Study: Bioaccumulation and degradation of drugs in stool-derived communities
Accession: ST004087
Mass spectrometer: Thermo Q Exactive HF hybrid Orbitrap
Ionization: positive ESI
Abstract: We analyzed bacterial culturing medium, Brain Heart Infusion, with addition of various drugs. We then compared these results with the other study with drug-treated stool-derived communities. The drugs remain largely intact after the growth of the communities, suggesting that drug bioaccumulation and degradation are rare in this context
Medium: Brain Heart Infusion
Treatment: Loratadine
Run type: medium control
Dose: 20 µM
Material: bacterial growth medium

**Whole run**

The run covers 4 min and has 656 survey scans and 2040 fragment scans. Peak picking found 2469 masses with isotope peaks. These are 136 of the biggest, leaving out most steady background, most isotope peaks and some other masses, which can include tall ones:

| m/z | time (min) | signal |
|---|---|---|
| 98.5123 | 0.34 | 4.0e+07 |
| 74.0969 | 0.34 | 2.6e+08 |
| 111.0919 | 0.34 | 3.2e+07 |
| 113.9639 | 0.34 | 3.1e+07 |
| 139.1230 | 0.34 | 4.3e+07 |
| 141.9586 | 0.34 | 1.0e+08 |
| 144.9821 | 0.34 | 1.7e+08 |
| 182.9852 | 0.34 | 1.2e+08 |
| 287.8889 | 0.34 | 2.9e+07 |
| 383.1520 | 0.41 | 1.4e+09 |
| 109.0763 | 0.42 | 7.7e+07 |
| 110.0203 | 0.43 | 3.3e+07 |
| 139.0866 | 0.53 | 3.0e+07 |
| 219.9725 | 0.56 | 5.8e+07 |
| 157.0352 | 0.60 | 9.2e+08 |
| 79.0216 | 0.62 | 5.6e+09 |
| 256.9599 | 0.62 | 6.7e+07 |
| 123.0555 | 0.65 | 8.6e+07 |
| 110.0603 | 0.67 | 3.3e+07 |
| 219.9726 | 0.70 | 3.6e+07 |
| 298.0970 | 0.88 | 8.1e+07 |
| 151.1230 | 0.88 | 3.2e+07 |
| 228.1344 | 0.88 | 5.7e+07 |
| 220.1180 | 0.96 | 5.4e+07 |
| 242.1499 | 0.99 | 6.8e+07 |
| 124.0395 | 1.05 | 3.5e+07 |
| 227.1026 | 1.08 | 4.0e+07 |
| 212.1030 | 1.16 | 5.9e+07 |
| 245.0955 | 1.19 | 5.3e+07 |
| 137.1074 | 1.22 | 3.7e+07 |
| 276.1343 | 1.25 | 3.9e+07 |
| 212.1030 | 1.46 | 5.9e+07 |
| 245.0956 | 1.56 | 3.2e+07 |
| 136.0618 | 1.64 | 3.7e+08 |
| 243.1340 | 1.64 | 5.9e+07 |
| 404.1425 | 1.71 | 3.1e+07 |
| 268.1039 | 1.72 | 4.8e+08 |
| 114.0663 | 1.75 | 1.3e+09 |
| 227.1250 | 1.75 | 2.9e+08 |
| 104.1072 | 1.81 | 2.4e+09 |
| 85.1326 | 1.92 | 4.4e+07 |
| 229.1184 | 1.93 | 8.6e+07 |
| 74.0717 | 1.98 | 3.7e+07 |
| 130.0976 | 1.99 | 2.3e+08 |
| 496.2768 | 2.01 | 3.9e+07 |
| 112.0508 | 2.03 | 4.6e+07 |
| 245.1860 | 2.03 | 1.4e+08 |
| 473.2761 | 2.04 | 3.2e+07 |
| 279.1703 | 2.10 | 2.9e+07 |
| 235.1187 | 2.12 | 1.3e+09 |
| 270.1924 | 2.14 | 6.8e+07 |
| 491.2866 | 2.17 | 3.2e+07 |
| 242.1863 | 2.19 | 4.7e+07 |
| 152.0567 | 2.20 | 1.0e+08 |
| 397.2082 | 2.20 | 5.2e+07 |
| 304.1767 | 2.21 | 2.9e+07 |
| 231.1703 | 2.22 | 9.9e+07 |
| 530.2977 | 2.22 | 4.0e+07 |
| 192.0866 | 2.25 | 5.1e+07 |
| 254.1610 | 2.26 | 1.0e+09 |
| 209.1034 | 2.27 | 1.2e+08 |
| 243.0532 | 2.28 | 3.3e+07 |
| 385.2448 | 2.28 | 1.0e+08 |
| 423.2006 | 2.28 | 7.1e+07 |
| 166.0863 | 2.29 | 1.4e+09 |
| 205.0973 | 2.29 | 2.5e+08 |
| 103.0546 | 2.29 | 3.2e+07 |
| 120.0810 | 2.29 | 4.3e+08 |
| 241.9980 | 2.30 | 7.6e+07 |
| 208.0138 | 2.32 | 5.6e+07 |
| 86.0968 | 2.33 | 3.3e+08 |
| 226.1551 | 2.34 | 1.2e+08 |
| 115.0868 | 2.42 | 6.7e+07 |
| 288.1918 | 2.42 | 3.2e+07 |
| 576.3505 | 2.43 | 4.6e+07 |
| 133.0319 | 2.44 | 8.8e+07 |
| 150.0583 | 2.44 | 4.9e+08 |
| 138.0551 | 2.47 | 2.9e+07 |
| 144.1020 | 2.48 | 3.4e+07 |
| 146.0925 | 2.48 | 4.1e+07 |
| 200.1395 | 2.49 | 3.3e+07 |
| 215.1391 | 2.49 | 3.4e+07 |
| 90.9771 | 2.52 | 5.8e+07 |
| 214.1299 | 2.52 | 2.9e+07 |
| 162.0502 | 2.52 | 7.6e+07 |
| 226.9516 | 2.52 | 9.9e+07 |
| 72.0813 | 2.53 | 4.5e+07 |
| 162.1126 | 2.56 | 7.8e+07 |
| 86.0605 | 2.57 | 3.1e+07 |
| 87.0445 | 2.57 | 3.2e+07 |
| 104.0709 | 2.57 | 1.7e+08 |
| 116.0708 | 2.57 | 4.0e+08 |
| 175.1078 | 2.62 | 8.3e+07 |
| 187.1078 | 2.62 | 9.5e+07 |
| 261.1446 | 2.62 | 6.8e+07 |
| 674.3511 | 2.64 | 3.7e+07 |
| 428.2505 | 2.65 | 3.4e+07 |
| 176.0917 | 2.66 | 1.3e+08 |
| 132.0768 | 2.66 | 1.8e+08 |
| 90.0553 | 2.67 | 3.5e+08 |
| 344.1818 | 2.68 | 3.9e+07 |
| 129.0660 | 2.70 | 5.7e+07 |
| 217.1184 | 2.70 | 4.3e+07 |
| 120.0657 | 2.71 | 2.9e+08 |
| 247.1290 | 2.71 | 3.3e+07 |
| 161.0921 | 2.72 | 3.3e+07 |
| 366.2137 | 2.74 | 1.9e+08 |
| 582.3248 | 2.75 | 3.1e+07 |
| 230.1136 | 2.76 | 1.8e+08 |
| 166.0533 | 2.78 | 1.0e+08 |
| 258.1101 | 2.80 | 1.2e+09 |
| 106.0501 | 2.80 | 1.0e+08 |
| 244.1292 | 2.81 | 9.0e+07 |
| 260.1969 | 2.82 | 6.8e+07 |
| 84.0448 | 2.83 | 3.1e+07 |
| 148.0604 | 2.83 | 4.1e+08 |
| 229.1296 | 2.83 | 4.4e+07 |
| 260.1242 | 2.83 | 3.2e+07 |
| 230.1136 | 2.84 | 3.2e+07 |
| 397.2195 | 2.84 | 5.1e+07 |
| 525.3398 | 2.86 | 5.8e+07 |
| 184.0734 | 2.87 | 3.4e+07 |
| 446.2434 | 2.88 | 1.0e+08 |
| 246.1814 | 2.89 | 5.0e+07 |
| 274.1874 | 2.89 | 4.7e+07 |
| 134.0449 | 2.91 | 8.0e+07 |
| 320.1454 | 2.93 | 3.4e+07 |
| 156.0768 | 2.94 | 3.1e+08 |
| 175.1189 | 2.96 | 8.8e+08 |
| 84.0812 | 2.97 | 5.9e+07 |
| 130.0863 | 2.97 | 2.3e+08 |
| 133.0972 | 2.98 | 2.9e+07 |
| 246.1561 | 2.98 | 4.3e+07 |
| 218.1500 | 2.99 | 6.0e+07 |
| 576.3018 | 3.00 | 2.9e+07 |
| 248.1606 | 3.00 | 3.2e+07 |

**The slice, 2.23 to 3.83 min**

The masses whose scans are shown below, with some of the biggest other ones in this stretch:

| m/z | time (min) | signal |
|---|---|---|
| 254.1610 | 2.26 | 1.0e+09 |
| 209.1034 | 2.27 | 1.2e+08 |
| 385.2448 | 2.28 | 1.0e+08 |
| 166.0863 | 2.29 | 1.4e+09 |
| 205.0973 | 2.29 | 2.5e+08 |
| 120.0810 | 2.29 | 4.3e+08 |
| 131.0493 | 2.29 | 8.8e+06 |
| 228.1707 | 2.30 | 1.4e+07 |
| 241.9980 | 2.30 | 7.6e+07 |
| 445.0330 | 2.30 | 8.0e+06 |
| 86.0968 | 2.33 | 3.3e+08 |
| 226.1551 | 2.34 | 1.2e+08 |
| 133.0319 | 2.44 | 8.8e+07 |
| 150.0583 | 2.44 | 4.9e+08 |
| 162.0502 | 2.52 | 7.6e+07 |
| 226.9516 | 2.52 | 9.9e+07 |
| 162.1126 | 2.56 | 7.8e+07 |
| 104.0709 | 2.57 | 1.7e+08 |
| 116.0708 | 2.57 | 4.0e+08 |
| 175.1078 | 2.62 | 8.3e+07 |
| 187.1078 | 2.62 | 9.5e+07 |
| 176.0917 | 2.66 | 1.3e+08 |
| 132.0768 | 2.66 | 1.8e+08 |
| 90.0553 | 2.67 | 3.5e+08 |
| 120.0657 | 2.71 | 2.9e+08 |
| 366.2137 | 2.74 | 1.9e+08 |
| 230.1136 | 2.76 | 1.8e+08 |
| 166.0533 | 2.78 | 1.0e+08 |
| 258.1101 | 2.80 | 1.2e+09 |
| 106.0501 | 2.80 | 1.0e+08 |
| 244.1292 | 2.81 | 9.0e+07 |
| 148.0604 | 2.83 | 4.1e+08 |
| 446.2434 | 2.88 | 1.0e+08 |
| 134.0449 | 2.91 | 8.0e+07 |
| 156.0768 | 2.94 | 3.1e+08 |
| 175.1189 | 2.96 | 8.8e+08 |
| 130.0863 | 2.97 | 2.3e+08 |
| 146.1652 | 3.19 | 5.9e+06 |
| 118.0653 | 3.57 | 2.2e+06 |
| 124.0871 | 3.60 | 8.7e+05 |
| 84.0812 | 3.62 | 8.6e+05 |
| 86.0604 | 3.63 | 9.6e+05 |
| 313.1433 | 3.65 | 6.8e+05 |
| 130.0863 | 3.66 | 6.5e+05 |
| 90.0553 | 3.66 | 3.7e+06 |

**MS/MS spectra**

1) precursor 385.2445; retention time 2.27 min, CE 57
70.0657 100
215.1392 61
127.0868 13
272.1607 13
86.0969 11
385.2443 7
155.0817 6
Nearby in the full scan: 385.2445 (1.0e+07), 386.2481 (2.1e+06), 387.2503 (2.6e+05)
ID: Likely formula C18H32N4O5 ([M+H]+, ion C18H33N4O5+). Estimated probability 0.98.
Assigned peaks:
  385.2443: C18H33N4O5+ precursor
  272.1607: C12H22N3O4+
  215.1392: C10H19N2O3+
  155.0817: C7H11N2O2+
  127.0868: C6H11N2O+
  86.0969: C5H12N+
  70.0657: C4H8N+
Chance of each structure for C18H32N4O5 [M+H]+:
  CC(C)CC(N)C(=O)NCC(=O)N1CCCC1C(=O)NC(C(=O)O)C(C)C (in silico): 11%
  CCC(C)C(N)C(=O)NCC(=O)N1CCCC1C(=O)NC(C(=O)O)C(C)C (in silico): 9%
  none of these: 80%

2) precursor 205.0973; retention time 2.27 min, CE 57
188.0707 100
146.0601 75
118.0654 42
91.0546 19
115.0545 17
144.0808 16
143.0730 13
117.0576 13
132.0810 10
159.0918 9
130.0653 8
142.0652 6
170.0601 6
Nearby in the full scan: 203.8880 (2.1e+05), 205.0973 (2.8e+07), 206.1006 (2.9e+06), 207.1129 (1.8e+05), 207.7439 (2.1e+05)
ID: Putatively Tryptophan (C11H12N2O2, [M+H]+): NC(Cc1c[nH]c2ccccc12)C(=O)O.
Assigned peaks:
  188.0707: C11H10NO2+
  170.0601: C11H8NO+
  159.0918: C10H11N2+ tryptophan immonium
  146.0601: C9H8NO+
  144.0808: C10H10N+
  143.0730: C10H9N+•
  142.0652: C10H8N+
  132.0810: C9H10N+ (piece *Cc1c[nH]c2ccccc12)
  130.0653: C9H8N+ indolylmethyl (quinolinium)
  118.0654: C8H8N+ (piece *c1c[nH]c2ccccc12)
  117.0576: C8H7N+•
  115.0545: C9H7+
  91.0546: C7H7+

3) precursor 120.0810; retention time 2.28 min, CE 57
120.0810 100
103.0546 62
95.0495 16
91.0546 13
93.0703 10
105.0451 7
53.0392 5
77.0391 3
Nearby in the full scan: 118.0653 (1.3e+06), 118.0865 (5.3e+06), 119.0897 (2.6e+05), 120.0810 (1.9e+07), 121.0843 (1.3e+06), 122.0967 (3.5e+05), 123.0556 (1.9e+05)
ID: Ion formula C8H10N+; adduct and structure open. Possibly formed in the source. Estimated probability 1.00.
Assigned peaks:
  120.0810: C8H10N+ precursor
  103.0546: C8H7+
  93.0703: C7H9+
  91.0546: C7H7+
  77.0391: C6H5+
  53.0392: C4H5+

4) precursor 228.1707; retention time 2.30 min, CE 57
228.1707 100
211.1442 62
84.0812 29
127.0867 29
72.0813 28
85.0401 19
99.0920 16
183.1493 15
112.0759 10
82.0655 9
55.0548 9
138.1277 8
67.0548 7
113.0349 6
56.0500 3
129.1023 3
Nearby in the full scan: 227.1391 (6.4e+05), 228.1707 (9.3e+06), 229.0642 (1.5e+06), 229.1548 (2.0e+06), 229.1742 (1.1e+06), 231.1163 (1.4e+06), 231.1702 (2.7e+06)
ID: Ion formula C11H22N3O2+; adduct and structure open. Estimated probability 0.97.
Assigned peaks:
  228.1707: C11H22N3O2+ precursor
  211.1442: C11H19N2O2+
  183.1493: C10H19N2O+
  138.1277: C9H16N+
  129.1023: C6H13N2O+
  127.0867: C6H11N2O+
  113.0349: C4H5N2O2+
  112.0759: C6H10NO+
  99.0920: C5H11N2+
  85.0401: C3H5N2O+
  84.0812: C5H10N+
  82.0655: C5H8N+
  72.0813: C4H10N+
  67.0548: C5H7+
  56.0500: C3H6N+
  55.0548: C4H7+
Chance of each structure for C11H21N3O2 [M+H]+:
  3-(4-aminobutyl)-6-propan-2-ylpiperazine-2,5-dione, CC(C)C1NC(=O)C(CCCCN)NC1=O (in silico): 10%
  none of these: 90%

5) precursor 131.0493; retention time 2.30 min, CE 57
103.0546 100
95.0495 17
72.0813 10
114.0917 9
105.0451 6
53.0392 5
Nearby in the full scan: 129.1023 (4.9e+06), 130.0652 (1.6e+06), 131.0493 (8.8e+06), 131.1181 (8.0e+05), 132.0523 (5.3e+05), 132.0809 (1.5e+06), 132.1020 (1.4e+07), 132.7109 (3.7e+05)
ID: Ion formula C9H7O+; adduct and structure open. Estimated probability 1.00.
Assigned peaks:
  103.0546: C8H7+

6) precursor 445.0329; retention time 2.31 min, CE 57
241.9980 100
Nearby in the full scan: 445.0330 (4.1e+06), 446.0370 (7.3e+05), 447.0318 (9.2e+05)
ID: Formula candidates: C19H18BrN4O2S+, score 0.10.

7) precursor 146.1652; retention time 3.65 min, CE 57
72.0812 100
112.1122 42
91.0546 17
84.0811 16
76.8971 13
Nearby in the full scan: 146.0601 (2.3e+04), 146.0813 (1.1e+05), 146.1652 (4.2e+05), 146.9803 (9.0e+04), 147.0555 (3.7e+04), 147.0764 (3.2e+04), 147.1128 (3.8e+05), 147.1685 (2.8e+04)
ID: Tentatively spermidine, NCCCCNCCCN (C7H19N3, [M+H]+). Estimated probability 0.59.
Assigned peaks:
  72.0812: C4H10N+
Chance of each structure for C7H19N3 [M+H]+:
  spermidine, NCCCCNCCCN: 59%
  none of these: 41%

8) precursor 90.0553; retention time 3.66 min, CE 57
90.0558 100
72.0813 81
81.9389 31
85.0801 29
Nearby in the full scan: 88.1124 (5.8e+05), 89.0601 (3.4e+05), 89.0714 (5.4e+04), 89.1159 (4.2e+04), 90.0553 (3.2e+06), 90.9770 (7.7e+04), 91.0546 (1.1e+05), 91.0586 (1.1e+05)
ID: Ion formula C3H8NO2+; adduct and structure open. A better scan would help confirm this. Much of the strong signal is not assigned to this ion.

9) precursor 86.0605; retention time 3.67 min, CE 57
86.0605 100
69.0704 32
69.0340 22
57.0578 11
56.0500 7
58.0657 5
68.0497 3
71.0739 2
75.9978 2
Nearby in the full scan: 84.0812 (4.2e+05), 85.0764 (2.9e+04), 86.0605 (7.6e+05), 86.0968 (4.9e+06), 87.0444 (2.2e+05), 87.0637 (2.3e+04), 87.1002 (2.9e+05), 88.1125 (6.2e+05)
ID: Likely formula C4H7NO ([M+H]+, ion C4H8NO+). Estimated probability 0.95. The spectrum may be mixed.
Assigned peaks:
  86.0605: C4H8NO+ precursor
  69.0340: C4H5O+
  68.0497: C4H6N+
  58.0657: C3H8N+
  56.0500: C3H6N+
Chance of each structure:
  2-Pyrrolidinone, OC1=NCCC1 as [M+H]+: 12%
  gamma-Aminobutyric acid, NCCCC(=O)O as [M+H-H2O]+: 4%
  none of these: 84%

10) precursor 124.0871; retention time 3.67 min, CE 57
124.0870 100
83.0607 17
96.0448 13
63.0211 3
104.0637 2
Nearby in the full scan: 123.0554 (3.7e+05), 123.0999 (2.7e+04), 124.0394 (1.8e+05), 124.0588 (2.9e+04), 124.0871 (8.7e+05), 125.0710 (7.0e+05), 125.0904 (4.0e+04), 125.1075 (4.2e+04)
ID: Best ion formula, uncertain: C6H10N3+.

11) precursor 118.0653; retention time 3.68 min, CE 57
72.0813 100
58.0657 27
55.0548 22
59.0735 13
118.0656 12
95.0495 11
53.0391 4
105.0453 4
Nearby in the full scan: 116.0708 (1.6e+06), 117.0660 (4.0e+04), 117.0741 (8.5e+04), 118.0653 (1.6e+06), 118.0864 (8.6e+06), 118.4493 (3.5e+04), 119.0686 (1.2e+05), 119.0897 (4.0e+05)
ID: Ion formula C8H8N+; adduct and structure open. Much of the strong signal is not assigned to this ion. The spectrum may be mixed.

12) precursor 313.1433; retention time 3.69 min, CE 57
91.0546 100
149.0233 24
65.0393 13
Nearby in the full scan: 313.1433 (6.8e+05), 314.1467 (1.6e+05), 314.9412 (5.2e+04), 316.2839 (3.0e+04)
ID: Likely Benzyl butyl phthalate, CCCCOC(=O)c1ccccc1C(=O)OCc1ccccc1 or a close isomer (C19H20O4, [M+H]+). Estimated probability 0.84.
Assigned peaks:
  149.0233: C8H5O3+
  91.0546: C7H7+
  65.0393: C5H5+

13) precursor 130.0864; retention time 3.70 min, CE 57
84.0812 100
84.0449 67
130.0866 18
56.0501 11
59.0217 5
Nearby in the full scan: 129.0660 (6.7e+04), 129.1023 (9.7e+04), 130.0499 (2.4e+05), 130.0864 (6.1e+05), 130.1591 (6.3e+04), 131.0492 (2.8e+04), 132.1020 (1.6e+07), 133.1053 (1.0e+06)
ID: Tentatively Pipecolic acid, O=C(O)C1CCCCN1 (C6H11NO2, [M+H]+). Estimated probability 0.70. Likely class: Carboxylic acids and derivatives.
Assigned peaks:
  130.0866: C6H12NO2+ precursor
  84.0812: C5H10N+
  84.0449: C4H6NO+
  56.0501: C3H6N+
Chance of each structure for C6H11NO2 [M+H]+:
  Pipecolic acid, O=C(O)C1CCCCN1: 70%
  none of these: 30%

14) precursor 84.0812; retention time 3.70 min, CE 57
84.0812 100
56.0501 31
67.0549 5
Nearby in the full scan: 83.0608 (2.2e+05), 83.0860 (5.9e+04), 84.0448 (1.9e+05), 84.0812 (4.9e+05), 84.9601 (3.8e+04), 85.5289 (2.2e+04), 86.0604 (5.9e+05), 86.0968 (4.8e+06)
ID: Likely formula C5H9N ([M+H]+, ion C5H10N+). Estimated probability 0.74.
Assigned peaks:
  84.0812: C5H10N+ precursor
  67.0549: C5H7+
  56.0501: C3H6N+
Chance of each structure for C5H11NO [M+H-H2O]+:
  Prolinol, OCC1CCCN1: 18%
  none of these: 82%

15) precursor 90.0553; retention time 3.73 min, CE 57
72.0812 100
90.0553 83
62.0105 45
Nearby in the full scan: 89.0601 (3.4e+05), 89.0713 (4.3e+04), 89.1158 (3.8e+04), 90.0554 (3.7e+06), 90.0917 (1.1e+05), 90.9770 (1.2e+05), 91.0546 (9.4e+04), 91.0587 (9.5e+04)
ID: Ion formula C3H8NO2+; adduct and structure open. A better scan would help confirm this. Much of the strong signal is not assigned to this ion.

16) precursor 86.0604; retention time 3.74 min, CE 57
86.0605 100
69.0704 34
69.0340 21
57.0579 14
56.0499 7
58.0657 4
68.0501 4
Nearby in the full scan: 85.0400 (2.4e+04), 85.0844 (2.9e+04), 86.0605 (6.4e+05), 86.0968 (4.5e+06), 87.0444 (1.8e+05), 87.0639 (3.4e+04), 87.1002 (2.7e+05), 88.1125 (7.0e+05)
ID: Likely formula C4H7NO ([M+H]+, ion C4H8NO+). Estimated probability 0.95. The spectrum may be mixed.
Assigned peaks:
  86.0605: C4H8NO+ precursor
  69.0340: C4H5O+
  68.0501: C4H6N+
  58.0657: C3H8N+
  56.0499: C3H6N+
Chance of each structure:
  2-Pyrrolidinone, OC1=NCCC1 as [M+H]+: 12%
  gamma-Aminobutyric acid, NCCCC(=O)O as [M+H-H2O]+: 4%
  none of these: 84%

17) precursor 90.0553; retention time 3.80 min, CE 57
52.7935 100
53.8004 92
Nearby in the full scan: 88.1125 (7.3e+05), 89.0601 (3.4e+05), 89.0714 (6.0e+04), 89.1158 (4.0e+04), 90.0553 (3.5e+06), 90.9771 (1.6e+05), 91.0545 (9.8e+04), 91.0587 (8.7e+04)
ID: Best ion formula, uncertain: C3H8NO2+. A better scan would help confirm this. Much of the strong signal is not assigned to this ion.

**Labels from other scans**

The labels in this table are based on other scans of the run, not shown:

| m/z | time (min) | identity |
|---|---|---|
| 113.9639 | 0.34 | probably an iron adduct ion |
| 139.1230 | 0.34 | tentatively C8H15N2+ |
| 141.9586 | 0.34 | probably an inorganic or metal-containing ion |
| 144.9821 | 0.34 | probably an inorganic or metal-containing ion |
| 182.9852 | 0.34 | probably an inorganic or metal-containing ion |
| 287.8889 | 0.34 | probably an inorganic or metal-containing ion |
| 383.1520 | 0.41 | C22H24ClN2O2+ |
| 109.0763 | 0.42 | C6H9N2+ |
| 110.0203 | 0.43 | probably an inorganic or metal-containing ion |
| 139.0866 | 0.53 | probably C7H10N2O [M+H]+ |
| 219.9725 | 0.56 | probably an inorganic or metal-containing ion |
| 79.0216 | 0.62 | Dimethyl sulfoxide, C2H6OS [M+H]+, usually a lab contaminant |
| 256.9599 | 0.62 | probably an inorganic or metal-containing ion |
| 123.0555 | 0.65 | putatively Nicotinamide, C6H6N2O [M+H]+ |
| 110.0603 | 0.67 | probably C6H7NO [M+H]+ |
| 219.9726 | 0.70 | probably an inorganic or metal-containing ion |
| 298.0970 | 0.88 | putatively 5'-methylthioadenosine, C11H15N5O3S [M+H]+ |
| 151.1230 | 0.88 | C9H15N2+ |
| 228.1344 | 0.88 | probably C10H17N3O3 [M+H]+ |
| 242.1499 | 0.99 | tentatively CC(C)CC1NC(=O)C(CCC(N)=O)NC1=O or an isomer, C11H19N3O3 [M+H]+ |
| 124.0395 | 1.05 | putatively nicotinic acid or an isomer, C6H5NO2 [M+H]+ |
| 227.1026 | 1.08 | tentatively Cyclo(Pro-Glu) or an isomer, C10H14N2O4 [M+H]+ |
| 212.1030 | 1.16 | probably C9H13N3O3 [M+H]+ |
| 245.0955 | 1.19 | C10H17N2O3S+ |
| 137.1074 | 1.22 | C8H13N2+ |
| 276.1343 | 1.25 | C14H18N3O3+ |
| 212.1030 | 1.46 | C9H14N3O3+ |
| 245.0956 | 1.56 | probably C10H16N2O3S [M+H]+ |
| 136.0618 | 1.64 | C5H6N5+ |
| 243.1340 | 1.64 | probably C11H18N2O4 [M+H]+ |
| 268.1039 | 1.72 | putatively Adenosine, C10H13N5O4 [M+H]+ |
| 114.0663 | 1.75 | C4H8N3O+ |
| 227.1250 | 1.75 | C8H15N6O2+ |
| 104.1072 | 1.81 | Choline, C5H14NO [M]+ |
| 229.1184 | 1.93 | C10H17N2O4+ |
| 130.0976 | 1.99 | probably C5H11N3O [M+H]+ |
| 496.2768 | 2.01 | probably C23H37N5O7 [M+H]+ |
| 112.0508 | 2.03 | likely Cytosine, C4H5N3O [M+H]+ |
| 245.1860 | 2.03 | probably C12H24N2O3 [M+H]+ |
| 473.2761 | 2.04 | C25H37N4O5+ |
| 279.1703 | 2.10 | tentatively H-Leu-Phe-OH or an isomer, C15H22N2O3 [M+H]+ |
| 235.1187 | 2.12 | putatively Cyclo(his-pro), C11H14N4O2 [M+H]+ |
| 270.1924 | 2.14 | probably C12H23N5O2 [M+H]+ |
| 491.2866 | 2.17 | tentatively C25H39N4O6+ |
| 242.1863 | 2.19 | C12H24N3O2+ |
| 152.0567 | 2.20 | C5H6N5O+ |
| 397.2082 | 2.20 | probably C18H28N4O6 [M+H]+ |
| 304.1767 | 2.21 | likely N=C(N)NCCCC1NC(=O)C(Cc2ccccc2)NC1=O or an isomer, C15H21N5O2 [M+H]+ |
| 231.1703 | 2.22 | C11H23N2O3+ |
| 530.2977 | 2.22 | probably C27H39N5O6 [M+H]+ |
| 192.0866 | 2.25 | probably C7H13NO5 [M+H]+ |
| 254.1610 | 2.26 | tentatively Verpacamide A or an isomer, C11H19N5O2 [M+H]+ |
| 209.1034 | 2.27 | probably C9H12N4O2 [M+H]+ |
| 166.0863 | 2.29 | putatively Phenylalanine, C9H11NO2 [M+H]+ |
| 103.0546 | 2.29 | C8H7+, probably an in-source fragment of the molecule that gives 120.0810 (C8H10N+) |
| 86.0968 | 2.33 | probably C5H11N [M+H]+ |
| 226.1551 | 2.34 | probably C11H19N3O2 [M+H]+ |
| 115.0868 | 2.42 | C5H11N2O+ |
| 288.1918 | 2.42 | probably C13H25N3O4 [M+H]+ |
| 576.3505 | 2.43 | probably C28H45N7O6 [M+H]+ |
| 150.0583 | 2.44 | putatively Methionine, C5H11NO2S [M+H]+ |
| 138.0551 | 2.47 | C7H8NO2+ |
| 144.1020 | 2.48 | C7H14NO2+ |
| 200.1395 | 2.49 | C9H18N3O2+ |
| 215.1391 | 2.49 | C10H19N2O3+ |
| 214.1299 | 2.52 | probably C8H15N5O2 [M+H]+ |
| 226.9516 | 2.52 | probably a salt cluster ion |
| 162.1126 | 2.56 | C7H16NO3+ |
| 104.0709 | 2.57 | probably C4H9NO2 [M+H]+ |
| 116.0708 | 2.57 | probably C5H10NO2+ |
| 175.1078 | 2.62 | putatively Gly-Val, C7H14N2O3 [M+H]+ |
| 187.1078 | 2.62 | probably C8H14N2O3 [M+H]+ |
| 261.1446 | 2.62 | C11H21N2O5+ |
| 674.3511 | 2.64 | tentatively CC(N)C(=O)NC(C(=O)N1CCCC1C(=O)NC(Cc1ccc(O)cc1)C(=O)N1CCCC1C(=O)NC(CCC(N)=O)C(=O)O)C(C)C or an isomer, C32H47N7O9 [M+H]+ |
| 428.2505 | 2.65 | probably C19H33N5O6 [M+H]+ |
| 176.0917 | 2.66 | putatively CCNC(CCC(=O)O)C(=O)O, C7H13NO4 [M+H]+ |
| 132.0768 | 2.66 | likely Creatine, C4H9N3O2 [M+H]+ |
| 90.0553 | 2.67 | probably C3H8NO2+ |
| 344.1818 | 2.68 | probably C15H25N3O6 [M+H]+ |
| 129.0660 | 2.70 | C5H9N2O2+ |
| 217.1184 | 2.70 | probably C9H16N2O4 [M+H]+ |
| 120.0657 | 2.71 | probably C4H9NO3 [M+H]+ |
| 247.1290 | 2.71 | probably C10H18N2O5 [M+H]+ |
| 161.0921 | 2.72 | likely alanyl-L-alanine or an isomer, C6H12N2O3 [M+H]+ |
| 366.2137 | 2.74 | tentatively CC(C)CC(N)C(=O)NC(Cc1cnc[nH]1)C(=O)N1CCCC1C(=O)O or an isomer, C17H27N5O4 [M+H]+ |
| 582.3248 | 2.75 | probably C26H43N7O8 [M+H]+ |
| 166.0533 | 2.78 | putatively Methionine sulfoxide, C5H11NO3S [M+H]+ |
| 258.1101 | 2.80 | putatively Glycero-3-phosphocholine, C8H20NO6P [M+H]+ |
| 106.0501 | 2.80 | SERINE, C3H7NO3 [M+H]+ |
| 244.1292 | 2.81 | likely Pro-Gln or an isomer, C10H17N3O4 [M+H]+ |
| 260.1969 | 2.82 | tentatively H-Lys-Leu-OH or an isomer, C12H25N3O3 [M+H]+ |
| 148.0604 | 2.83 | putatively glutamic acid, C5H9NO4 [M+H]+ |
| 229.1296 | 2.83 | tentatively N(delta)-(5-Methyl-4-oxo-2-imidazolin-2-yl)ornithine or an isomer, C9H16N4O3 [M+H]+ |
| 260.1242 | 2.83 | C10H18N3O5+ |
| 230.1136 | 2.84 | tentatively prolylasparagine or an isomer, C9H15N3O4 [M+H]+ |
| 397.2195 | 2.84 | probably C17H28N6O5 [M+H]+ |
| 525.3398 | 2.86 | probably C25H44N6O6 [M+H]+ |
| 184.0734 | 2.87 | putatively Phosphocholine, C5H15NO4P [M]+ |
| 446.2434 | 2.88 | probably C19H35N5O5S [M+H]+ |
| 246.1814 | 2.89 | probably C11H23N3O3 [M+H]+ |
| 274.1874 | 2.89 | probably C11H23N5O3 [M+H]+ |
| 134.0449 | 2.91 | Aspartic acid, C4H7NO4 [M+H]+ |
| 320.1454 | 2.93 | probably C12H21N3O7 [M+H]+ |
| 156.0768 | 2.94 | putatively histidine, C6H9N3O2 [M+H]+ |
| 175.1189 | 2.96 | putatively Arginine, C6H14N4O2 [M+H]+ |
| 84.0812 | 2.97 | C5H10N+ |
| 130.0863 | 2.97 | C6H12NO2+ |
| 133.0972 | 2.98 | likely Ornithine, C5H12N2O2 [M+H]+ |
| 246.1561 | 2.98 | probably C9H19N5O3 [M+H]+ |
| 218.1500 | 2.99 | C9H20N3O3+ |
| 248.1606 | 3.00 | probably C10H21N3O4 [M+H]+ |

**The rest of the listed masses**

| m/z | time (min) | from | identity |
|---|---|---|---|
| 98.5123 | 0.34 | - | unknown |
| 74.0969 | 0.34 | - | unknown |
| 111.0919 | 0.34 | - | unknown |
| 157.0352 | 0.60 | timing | probably [2M+H]+ of the molecule that gives 79.0216 (Dimethyl sulfoxide), usually a lab contaminant |
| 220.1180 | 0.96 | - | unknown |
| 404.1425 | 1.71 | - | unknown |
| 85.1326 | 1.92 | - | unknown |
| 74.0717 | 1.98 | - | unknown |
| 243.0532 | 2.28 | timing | probably [M+K]+ of the molecule that gives 205.0973 (putatively Tryptophan) |
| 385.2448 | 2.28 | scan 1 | probably C18H32N4O5 [M+H]+ |
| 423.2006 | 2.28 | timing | probably [M+K]+ of the molecule that gives 385.2448 (C18H32N4O5) |
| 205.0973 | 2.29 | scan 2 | putatively Tryptophan, C11H12N2O2 [M+H]+ |
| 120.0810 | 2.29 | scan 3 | C8H10N+ |
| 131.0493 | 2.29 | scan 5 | C9H7O+ |
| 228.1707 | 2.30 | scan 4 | C11H22N3O2+ |
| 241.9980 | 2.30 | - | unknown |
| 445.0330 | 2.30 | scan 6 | unknown |
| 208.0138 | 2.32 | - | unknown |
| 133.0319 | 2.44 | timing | probably [M+H-NH3]+ of the molecule that gives 150.0583 (putatively Methionine) |
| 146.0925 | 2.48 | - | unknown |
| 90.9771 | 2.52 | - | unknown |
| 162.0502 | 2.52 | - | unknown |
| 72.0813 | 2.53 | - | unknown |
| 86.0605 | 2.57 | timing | probably [M+H-H2O]+ of the molecule that gives 104.0709 (C4H9NO2) |
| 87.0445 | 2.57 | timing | probably [M+H-NH3]+ of the molecule that gives 104.0709 (C4H9NO2) |
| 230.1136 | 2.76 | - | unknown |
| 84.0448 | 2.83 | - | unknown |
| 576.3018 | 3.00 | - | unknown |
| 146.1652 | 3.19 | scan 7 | tentatively spermidine, C7H19N3 [M+H]+ |
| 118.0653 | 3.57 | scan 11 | probably C8H8N+ (the spectrum may be mixed) |
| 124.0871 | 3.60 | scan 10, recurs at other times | tentatively C6H10N3+ (perhaps background, or a peak's tail) |
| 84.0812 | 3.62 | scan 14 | probably C5H9N [M+H]+ |
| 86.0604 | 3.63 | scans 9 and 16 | probably C4H7NO [M+H]+ (the spectrum may be mixed) |
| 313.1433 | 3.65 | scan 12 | likely Benzyl butyl phthalate or an isomer, C19H20O4 [M+H]+, usually a lab contaminant |
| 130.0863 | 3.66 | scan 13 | tentatively Pipecolic acid, C6H11NO2 [M+H]+ |
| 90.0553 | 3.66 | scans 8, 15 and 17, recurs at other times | probably C3H8NO2+ (the spectrum may be mixed) (perhaps background, or a peak's tail) |

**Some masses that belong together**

- At 0.62 min, 2 masses probably come from one molecule, Dimethyl sulfoxide (C2H6OS), usually a lab contaminant: 79.0216 [M+H]+ and 157.0352 [2M+H]+.
- At 2.28 min, 2 masses probably come from one molecule, C18H32N4O5: 385.2448 [M+H]+ and 423.2006 [M+K]+.
- At 2.29 min, 2 masses probably come from one molecule, putatively Tryptophan (C11H12N2O2): 205.0973 [M+H]+ and 243.0532 [M+K]+.
- At 2.44 min, 2 masses probably come from one molecule, putatively Methionine (C5H11NO2S): 150.0583 [M+H]+ and 133.0319 [M+H-NH3]+.
- At 2.57 min, 3 masses probably come from one molecule, C4H9NO2: 104.0709 [M+H]+, 86.0605 [M+H-H2O]+ and 87.0445 [M+H-NH3]+.